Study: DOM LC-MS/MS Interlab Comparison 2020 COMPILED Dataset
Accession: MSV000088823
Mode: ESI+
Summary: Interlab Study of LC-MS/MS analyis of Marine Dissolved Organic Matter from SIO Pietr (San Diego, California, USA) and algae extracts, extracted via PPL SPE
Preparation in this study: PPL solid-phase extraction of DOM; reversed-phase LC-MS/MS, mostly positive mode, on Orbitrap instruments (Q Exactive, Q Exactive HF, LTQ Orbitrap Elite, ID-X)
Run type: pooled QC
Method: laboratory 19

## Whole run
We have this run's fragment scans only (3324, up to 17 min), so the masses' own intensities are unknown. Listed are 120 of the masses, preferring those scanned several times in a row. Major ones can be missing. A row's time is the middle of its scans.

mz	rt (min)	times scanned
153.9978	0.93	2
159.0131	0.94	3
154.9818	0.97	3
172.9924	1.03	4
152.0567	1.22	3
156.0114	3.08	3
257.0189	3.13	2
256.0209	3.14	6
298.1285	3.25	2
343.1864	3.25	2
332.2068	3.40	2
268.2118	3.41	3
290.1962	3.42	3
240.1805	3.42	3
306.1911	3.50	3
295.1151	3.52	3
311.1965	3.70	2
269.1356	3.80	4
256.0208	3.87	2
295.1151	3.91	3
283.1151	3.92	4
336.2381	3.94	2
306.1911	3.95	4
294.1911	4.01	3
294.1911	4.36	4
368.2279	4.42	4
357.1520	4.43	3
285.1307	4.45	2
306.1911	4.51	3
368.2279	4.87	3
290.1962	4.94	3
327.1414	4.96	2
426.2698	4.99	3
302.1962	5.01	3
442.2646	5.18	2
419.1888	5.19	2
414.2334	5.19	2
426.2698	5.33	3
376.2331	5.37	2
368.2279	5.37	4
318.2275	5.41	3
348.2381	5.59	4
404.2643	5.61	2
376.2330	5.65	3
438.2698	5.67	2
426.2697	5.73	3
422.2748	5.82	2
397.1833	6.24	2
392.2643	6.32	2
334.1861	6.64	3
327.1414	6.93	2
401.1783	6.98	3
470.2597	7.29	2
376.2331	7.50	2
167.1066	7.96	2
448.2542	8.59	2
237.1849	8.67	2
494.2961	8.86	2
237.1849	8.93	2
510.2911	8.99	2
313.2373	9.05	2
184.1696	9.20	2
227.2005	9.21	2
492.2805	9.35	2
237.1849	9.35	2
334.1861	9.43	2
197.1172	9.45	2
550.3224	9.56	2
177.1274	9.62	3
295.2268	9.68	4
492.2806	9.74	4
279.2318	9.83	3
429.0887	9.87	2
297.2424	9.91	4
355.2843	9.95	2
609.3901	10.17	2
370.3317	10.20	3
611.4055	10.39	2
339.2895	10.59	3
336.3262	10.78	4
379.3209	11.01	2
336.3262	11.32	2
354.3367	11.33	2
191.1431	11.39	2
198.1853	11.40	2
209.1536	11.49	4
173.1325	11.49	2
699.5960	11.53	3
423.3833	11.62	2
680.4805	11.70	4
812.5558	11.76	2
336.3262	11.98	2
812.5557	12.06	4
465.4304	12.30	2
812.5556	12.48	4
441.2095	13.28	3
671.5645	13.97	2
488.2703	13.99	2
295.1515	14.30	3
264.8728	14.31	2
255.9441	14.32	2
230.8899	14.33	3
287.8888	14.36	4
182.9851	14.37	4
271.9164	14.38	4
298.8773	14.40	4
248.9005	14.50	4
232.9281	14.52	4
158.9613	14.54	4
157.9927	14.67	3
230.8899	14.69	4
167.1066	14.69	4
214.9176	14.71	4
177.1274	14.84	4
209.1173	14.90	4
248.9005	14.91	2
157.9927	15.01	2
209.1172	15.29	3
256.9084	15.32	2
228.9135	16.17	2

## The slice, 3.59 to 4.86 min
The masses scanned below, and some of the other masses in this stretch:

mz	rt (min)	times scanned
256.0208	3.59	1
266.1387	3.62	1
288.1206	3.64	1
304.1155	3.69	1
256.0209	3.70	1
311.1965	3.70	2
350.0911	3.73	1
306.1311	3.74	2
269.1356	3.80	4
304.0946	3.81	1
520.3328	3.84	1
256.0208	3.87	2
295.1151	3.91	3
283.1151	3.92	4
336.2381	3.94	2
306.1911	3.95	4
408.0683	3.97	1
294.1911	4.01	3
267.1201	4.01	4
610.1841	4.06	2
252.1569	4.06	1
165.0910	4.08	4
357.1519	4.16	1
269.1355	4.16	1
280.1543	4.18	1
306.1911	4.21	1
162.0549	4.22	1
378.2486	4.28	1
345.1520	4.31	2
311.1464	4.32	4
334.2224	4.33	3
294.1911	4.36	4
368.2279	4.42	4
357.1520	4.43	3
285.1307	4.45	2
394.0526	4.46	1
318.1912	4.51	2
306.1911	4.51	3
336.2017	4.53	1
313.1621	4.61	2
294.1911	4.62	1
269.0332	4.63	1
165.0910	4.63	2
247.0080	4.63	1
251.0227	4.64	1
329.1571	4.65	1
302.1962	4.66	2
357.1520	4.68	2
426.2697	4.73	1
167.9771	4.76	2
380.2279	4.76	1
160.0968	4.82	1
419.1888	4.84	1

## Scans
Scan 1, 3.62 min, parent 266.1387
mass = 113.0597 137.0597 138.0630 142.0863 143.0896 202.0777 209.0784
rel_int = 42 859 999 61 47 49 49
Tentative composition C14H20NO4+. Some main peaks are unassigned, so the spectrum may be mixed.

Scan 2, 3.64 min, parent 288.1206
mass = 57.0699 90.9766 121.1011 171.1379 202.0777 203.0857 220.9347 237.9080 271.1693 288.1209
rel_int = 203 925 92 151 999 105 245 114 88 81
Tentative composition C14H19NNaO4+. This ion alone may not settle the call. Some main peaks are unassigned, so the spectrum may be mixed.

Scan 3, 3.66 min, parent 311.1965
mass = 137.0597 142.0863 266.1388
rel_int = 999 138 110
Ion C16H27N2O4+, likely [M+NH4]+ of C16H23NO4; structure open.
Annotated peaks:
m/z 137.0597 C8H9O2+
m/z 142.0863 C7H12NO2+
m/z 266.1388 C14H20NO4+ loss of C2H7N

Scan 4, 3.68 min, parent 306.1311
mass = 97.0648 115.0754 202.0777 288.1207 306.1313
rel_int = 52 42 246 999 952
Tentative composition C14H21NNaO5+. This ion alone may not settle the call.
Annotated peaks:
m/z 97.0648 C6H9O+
m/z 115.0754 C6H11O2+
m/z 288.1207 C14H19NNaO4+ loss of H2O
m/z 306.1313 precursor

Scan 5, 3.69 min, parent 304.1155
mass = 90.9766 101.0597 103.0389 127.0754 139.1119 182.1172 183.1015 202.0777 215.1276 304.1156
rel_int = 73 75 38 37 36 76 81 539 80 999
Tentative composition C14H19NNaO5+. This ion alone may not settle the call.

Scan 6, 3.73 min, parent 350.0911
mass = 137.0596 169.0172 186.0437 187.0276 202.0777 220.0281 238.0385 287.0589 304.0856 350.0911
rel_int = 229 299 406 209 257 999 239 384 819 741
Mass differences fit CH2O2 to 304.0856. By mass alone: 137.0596 C8H9O2+.

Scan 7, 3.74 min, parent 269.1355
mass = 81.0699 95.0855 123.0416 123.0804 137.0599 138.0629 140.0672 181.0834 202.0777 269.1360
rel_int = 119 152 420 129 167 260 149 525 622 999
By mass alone: 95.0855 C7H11+, 81.0699 C6H9+.

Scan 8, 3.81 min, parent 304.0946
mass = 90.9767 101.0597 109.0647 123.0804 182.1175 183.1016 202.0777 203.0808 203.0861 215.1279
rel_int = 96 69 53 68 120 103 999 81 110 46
Tentative composition C14H19KNO4+. This ion alone may not settle the call. Some main peaks are unassigned, so the spectrum may be mixed.

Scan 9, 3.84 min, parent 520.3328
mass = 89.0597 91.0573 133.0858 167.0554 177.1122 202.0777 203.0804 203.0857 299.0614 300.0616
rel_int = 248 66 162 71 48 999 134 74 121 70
Tentatively undecaethylene glycol, OCCOCCOCCOCCOCCOCCOCCOCCOCCOCCOCCO (C22H46O12, [M+NH4]+). Likely class: Organooxygen compounds.
Annotated peaks:
m/z 89.0597 C4H9O2+
m/z 133.0858 C6H13O3+
m/z 167.0554 C5H11O6+
m/z 177.1122 C8H17O4+
m/z 203.0857 C16H11+
Structure candidates for C22H46O12 [M+NH4]+, most likely first:
undecaethylene glycol, OCCOCCOCCOCCOCCOCCOCCOCCOCCOCCOCCO, p=51%
not listed, p=49%

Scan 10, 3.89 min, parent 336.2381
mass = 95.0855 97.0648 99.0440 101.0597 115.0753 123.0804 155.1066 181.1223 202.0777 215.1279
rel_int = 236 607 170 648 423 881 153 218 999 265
Tentative composition C16H34NO6+. The call may need more than this one scan.
Annotated peaks:
m/z 95.0855 C7H11+
m/z 97.0648 C6H9O+
m/z 99.0440 C5H7O2+
m/z 101.0597 C5H9O2+
m/z 115.0753 C6H11O2+
m/z 155.1066 C9H15O2+
m/z 181.1223 C11H17O2+

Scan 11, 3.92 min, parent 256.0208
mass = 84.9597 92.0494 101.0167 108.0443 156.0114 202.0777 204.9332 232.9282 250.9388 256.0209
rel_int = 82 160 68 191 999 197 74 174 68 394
Tentatively Sulfathiazole, Nc1ccc(S(=O)(=O)Nc2nccs2)cc1 (C9H9N3O2S2, [M+H]+). Likely class: Benzene and substituted derivatives.
Annotated peaks:
m/z 92.0494 C6H6N+
m/z 101.0167 C3H5N2S+
m/z 108.0443 C6H6NO+
m/z 156.0114 C6H6NO2S+
m/z 256.0209 precursor
Structure candidates for C9H9N3O2S2 [M+H]+, most likely first:
Sulfathiazole, Nc1ccc(S(=O)(=O)Nc2nccs2)cc1, p=68%
not listed, p=32%

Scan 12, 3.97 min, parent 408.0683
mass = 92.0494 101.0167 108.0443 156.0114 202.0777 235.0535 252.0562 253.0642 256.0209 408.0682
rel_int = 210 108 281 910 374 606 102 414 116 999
Tentative composition C17H18N3O5S2+. Likely class: Benzene and substituted derivatives.
Annotated peaks:
m/z 92.0494 C6H6N+
m/z 101.0167 C3H5N2S+
m/z 108.0443 C6H6NO+
m/z 156.0114 C6H6NO2S+
m/z 235.0535 C11H11N2O2S+
m/z 252.0562 C11H12N2O3S+•
m/z 253.0642 C11H13N2O3S+
m/z 256.0209 C9H10N3O2S2+
m/z 408.0682 precursor

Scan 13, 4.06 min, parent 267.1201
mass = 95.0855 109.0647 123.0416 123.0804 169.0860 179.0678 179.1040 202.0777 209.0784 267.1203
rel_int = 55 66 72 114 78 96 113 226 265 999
Ion C12H20NaO5+, likely [M+Na]+ of C12H20O5; structure open.
Annotated peaks:
m/z 95.0855 C7H11+
m/z 109.0647 C7H9O+
m/z 169.0860 C9H13O3+ loss of C3H7NaO2
m/z 179.0678 C8H12NaO3+ loss of C4H8O2
m/z 179.1040 C9H16NaO2+ loss of C3H4O3
m/z 209.0784 C9H14NaO4+ loss of C3H6O
m/z 267.1203 precursor

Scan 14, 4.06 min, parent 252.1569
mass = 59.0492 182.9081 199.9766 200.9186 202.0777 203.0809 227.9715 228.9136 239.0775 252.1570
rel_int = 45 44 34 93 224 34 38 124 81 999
Ion formula C12H23NNaO3+; adduct and structure open. This ion alone may not settle the call.

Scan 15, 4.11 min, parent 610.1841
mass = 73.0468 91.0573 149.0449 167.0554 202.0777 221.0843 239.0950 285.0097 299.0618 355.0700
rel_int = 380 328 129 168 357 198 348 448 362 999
Not annotated.

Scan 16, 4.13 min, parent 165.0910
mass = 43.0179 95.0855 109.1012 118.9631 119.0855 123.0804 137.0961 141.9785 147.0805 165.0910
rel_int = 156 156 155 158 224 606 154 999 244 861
Ion formula C10H13O2+; adduct and structure open.
Annotated peaks:
m/z 43.0179 C2H3O+
m/z 95.0855 C7H11+ loss of C3H2O2
m/z 109.1012 C8H13+ loss of C2O2
m/z 119.0855 C9H11+ loss of CH2O2
m/z 147.0805 C10H11O+ loss of H2O
m/z 165.0910 precursor

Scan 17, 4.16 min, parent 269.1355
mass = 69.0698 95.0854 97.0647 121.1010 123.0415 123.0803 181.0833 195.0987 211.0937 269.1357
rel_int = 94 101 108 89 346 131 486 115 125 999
By mass alone: 97.0647 C6H9O+, 95.0854 C7H11+, 69.0698 C5H9+.

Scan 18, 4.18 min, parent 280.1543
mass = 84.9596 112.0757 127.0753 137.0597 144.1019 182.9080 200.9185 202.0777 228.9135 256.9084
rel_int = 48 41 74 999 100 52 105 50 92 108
Ion formula C15H22NO4+; adduct and structure open.
Annotated peaks:
m/z 112.0757 C6H10NO+
m/z 127.0753 C7H11O2+
m/z 137.0597 C8H9O2+
m/z 144.1019 C7H14NO2+

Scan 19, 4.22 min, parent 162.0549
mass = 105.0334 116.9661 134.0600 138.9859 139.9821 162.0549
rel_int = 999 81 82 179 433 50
Ion formula C9H8NO2+; adduct and structure open.
Annotated peaks:
m/z 105.0334 C7H5O+ loss of C2H3NO
m/z 134.0600 C8H8NO+ loss of CO
m/z 162.0549 precursor
Structure candidates, most likely first:
Hippuric acid, O=C(O)CNC(=O)c1ccccc1 as [M+H-H2O]+, p=43%
2-phenyloxazol-5(4H)-one, O=C1CN=C(c2ccccc2)O1 as [M+H]+, p=6%
not listed, p=51%

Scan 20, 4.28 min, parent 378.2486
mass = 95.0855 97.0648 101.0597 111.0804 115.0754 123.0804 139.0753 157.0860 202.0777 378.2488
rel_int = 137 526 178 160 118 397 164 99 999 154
Ion C18H36NO7+, likely [M+NH4]+ of C18H32O7; structure open.
Annotated peaks:
m/z 95.0855 C7H11+
m/z 97.0648 C6H9O+
m/z 101.0597 C5H9O2+
m/z 111.0804 C7H11O+
m/z 115.0754 C6H11O2+
m/z 139.0753 C8H11O2+
m/z 157.0860 C8H13O3+
m/z 378.2488 precursor

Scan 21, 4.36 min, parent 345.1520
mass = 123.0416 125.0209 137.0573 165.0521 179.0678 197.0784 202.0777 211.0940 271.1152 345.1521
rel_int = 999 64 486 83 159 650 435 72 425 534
Ion C14H26NaO8+, likely [M+Na]+ of C14H26O8; structure open.
Annotated peaks:
m/z 125.0209 C4H6NaO3+
m/z 137.0573 C6H10NaO2+
m/z 165.0521 C7H10NaO3+
m/z 179.0678 C8H12NaO3+
m/z 197.0784 C8H14NaO4+
m/z 211.0940 C9H16NaO4+
m/z 271.1152 C11H20NaO6+ loss of C3H6O2
m/z 345.1521 precursor

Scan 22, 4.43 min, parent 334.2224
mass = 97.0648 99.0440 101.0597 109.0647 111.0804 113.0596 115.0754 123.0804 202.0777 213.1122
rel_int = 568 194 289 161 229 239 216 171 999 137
Ion C16H32NO6+, likely [M+NH4]+ of C16H28O6; structure open.
Annotated peaks:
m/z 97.0648 C6H9O+
m/z 99.0440 C5H7O2+
m/z 101.0597 C5H9O2+
m/z 109.0647 C7H9O+
m/z 111.0804 C7H11O+
m/z 113.0596 C6H9O2+
m/z 115.0754 C6H11O2+

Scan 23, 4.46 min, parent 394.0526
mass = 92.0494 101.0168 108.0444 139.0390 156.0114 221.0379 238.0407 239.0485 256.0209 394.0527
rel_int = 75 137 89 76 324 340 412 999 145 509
C16H16N3O5S2+ fits the precursor's mass; [M+H]+ of C16H15N3O5S2. Structure not assigned.
Annotated peaks:
m/z 92.0494 C6H6N+
m/z 101.0168 C3H5N2S+
m/z 108.0444 C6H6NO+
m/z 139.0390 C7H7O3+
m/z 156.0114 C6H6NO2S+
m/z 221.0379 C10H9N2O2S+
m/z 238.0407 C10H10N2O3S+•
m/z 239.0485 C10H11N2O3S+
m/z 256.0209 C9H10N3O2S2+
m/z 394.0527 precursor

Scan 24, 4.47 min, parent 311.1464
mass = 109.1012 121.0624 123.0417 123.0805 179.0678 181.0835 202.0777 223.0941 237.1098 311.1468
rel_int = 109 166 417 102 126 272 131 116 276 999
Ion C14H24NaO6+, likely [M+Na]+ of C14H24O6; structure open.
Annotated peaks:
m/z 109.1012 C8H13+
m/z 121.0624 C6H10NaO+
m/z 179.0678 C8H12NaO3+
m/z 181.0835 C8H14NaO3+
m/z 223.0941 C10H16NaO4+ loss of C4H8O2
m/z 237.1098 C11H18NaO4+ loss of C3H6O2
m/z 311.1468 precursor

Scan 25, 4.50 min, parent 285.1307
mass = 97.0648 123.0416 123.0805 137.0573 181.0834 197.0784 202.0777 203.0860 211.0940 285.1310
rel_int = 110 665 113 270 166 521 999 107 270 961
By mass alone: 97.0648 C6H9O+.

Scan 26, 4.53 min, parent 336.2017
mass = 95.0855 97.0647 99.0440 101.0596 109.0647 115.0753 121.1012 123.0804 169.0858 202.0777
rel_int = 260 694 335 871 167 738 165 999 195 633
Ion C15H30NO7+, likely [M+NH4]+ of C15H26O7; structure open.
Annotated peaks:
m/z 95.0855 C7H11+
m/z 97.0647 C6H9O+
m/z 99.0440 C5H7O2+
m/z 101.0596 C5H9O2+
m/z 109.0647 C7H9O+
m/z 115.0753 C6H11O2+
m/z 169.0858 C9H13O3+

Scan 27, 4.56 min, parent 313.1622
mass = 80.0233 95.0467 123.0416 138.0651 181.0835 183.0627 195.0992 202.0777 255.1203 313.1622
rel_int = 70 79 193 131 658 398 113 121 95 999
Ion C14H26NaO6+, likely [M+Na]+ of C14H26O6; structure open.
Annotated peaks:
m/z 95.0467 C4H8NaO+
m/z 181.0835 C8H14NaO3+
m/z 183.0627 C7H12NaO4+
m/z 195.0992 C9H16NaO3+
m/z 255.1203 C11H20NaO5+ loss of C3H6O
m/z 313.1622 precursor

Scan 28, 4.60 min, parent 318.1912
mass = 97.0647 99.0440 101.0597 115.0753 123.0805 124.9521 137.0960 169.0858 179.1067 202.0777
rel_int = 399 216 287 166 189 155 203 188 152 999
Ion formula C15H28NO6+; adduct and structure open. Likely class: Fatty Acyls. This scan alone may not settle the call.
Annotated peaks:
m/z 97.0647 C6H9O+
m/z 99.0440 C5H7O2+
m/z 101.0597 C5H9O2+
m/z 115.0753 C6H11O2+
m/z 169.0858 C9H13O3+

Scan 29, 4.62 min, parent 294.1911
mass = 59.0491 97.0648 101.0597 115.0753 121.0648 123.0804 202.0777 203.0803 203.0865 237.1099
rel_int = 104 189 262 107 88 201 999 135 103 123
Tentative composition C13H28NO6+. Some main peaks are unassigned, so the spectrum may be mixed.

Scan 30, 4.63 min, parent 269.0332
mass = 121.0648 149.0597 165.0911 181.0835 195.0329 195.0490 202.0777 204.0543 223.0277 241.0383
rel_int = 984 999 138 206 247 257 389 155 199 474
Probably not a sample metabolite as such: calcium adduct ion, CaC10H13O6+.

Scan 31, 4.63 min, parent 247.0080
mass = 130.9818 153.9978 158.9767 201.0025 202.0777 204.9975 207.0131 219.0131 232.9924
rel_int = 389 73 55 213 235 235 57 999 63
Mass differences fit CO to 219.0131, C2H2O to 204.9975, CH2O2 to 201.0025. Tentative formulas, best first: C8H7O9+, score 0.61. Under C8H7O9+: fragments: 232.9924 C7H5O9+, 219.0131 C7H7O8+, 204.9975 C6H5O8+, 201.0025 C7H5O7+.

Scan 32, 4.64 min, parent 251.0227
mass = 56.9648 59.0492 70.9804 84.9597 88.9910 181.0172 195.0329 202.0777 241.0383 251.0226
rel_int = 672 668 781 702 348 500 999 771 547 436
Probably not a sample metabolite as such: calcium adduct ion, CaC10H11O5+.

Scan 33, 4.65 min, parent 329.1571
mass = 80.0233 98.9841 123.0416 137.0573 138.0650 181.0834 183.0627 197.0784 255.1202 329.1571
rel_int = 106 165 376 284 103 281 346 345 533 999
Ion C14H26NaO7+, likely [M+Na]+ of C14H26O7; structure open.
Annotated peaks:
m/z 137.0573 C6H10NaO2+
m/z 181.0834 C8H14NaO3+
m/z 183.0627 C7H12NaO4+
m/z 197.0784 C8H14NaO4+
m/z 255.1202 C11H20NaO5+ loss of C3H6O2
m/z 329.1571 precursor

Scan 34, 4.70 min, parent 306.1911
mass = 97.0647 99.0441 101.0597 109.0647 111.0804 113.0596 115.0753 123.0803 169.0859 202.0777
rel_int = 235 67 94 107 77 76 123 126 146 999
Tentative composition C14H28NO6+. This ion alone may not settle the call. Some main peaks are unassigned, so the spectrum may be mixed.

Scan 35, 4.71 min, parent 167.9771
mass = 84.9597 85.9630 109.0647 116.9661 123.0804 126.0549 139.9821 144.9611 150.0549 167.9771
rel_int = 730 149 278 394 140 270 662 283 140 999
Mass differences fit CO to 139.9821.

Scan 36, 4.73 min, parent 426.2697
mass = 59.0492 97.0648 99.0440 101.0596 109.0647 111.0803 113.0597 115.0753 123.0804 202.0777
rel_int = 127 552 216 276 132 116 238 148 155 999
Ion C19H40NO9+, likely [M+NH4]+ of C19H36O9; structure open.
Annotated peaks:
m/z 59.0492 C3H7O+
m/z 97.0648 C6H9O+
m/z 99.0440 C5H7O2+
m/z 101.0596 C5H9O2+
m/z 109.0647 C7H9O+
m/z 111.0803 C7H11O+
m/z 113.0597 C6H9O2+
m/z 115.0753 C6H11O2+

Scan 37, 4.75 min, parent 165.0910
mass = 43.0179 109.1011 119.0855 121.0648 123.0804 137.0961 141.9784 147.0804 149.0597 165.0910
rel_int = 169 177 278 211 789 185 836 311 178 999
Ion formula C10H13O2+; adduct and structure open.
Annotated peaks:
m/z 43.0179 C2H3O+
m/z 109.1011 C8H13+ loss of C2O2
m/z 119.0855 C9H11+ loss of CH2O2
m/z 121.0648 C8H9O+ loss of C2H4O
m/z 147.0804 C10H11O+ loss of H2O
m/z 149.0597 C9H9O2+ loss of CH4
m/z 165.0910 precursor

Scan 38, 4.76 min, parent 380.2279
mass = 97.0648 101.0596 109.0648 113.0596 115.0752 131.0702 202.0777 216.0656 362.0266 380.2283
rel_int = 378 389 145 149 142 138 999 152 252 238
Ion C17H34NO8+, likely [M+NH4]+ of C17H30O8; structure open.
Annotated peaks:
m/z 97.0648 C6H9O+
m/z 101.0596 C5H9O2+
m/z 109.0648 C7H9O+
m/z 113.0596 C6H9O2+
m/z 115.0752 C6H11O2+
m/z 131.0702 C6H11O3+
m/z 380.2283 precursor

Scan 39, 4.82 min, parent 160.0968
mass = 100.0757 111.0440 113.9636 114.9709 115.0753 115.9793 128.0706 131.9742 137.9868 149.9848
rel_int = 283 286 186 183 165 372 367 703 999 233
Tentative composition C7H14NO3+. Some main peaks are unassigned, so the spectrum may be mixed.

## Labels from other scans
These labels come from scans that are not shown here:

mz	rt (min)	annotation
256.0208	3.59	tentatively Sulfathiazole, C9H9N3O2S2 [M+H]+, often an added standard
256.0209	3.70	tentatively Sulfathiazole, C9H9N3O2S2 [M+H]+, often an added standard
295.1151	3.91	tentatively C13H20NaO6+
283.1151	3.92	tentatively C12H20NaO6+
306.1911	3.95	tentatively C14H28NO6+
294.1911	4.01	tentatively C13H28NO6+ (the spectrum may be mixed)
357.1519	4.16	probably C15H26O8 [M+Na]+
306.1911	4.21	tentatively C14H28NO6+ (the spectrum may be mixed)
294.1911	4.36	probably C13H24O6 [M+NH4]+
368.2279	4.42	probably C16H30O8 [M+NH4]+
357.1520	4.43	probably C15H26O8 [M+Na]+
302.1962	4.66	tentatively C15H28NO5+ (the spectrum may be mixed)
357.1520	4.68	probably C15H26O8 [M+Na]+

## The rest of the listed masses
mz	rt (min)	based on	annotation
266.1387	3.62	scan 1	tentatively C14H20NO4+ (the spectrum may be mixed)
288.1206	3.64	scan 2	tentatively C14H19NNaO4+ (the spectrum may be mixed)
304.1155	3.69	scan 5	tentatively C14H19NNaO5+
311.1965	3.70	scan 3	probably C16H23NO4 [M+NH4]+
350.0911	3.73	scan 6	not assigned
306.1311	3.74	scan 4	tentatively C14H21NNaO5+
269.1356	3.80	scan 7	not assigned
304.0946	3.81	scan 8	tentatively C14H19KNO4+ (the spectrum may be mixed)
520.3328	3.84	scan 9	tentatively undecaethylene glycol, C22H46O12 [M+NH4]+, usually a lab contaminant
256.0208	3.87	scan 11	tentatively Sulfathiazole, C9H9N3O2S2 [M+H]+, often an added standard
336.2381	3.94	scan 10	tentatively C16H34NO6+
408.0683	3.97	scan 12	tentatively C17H18N3O5S2+
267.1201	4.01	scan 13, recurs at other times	probably C12H20O5 [M+Na]+ (perhaps background, or a peak's tail)
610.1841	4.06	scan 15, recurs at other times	not assigned (perhaps background, or a peak's tail)
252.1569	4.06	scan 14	probably C12H23NNaO3+
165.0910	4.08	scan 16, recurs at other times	C10H13O2+ (perhaps background, or a peak's tail)
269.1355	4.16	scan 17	not assigned
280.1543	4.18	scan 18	C15H22NO4+
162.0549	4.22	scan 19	C9H8NO2+
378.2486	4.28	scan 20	probably C18H32O7 [M+NH4]+
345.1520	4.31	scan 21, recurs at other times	probably C14H26O8 [M+Na]+ (perhaps background, or a peak's tail)
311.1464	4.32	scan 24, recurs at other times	probably C14H24O6 [M+Na]+ (perhaps background, or a peak's tail)
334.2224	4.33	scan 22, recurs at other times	probably C16H28O6 [M+NH4]+ (perhaps background, or a peak's tail)
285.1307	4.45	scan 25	not assigned
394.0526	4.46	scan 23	probably C16H15N3O5S2 [M+H]+
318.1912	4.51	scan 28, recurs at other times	probably C15H28NO6+ (perhaps background, or a peak's tail)
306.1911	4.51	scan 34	tentatively C14H28NO6+ (the spectrum may be mixed)
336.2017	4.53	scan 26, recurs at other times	probably C15H26O7 [M+NH4]+ (perhaps background, or a peak's tail)
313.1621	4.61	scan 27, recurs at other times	probably C14H26O6 [M+Na]+ (perhaps background, or a peak's tail)
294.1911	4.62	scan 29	tentatively C13H28NO6+ (the spectrum may be mixed)
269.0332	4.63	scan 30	probably a calcium adduct ion
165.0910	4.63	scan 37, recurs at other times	C10H13O2+ (perhaps background, or a peak's tail)
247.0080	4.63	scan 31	not assigned
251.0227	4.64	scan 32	probably a calcium adduct ion
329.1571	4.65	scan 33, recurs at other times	probably C14H26O7 [M+Na]+ (perhaps background, or a peak's tail)
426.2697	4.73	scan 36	probably C19H36O9 [M+NH4]+
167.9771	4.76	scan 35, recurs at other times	not assigned (perhaps background, or a peak's tail)
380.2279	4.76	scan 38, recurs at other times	probably C17H30O8 [M+NH4]+ (perhaps background, or a peak's tail)
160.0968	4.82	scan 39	tentatively C7H14NO3+ (the spectrum may be mixed)
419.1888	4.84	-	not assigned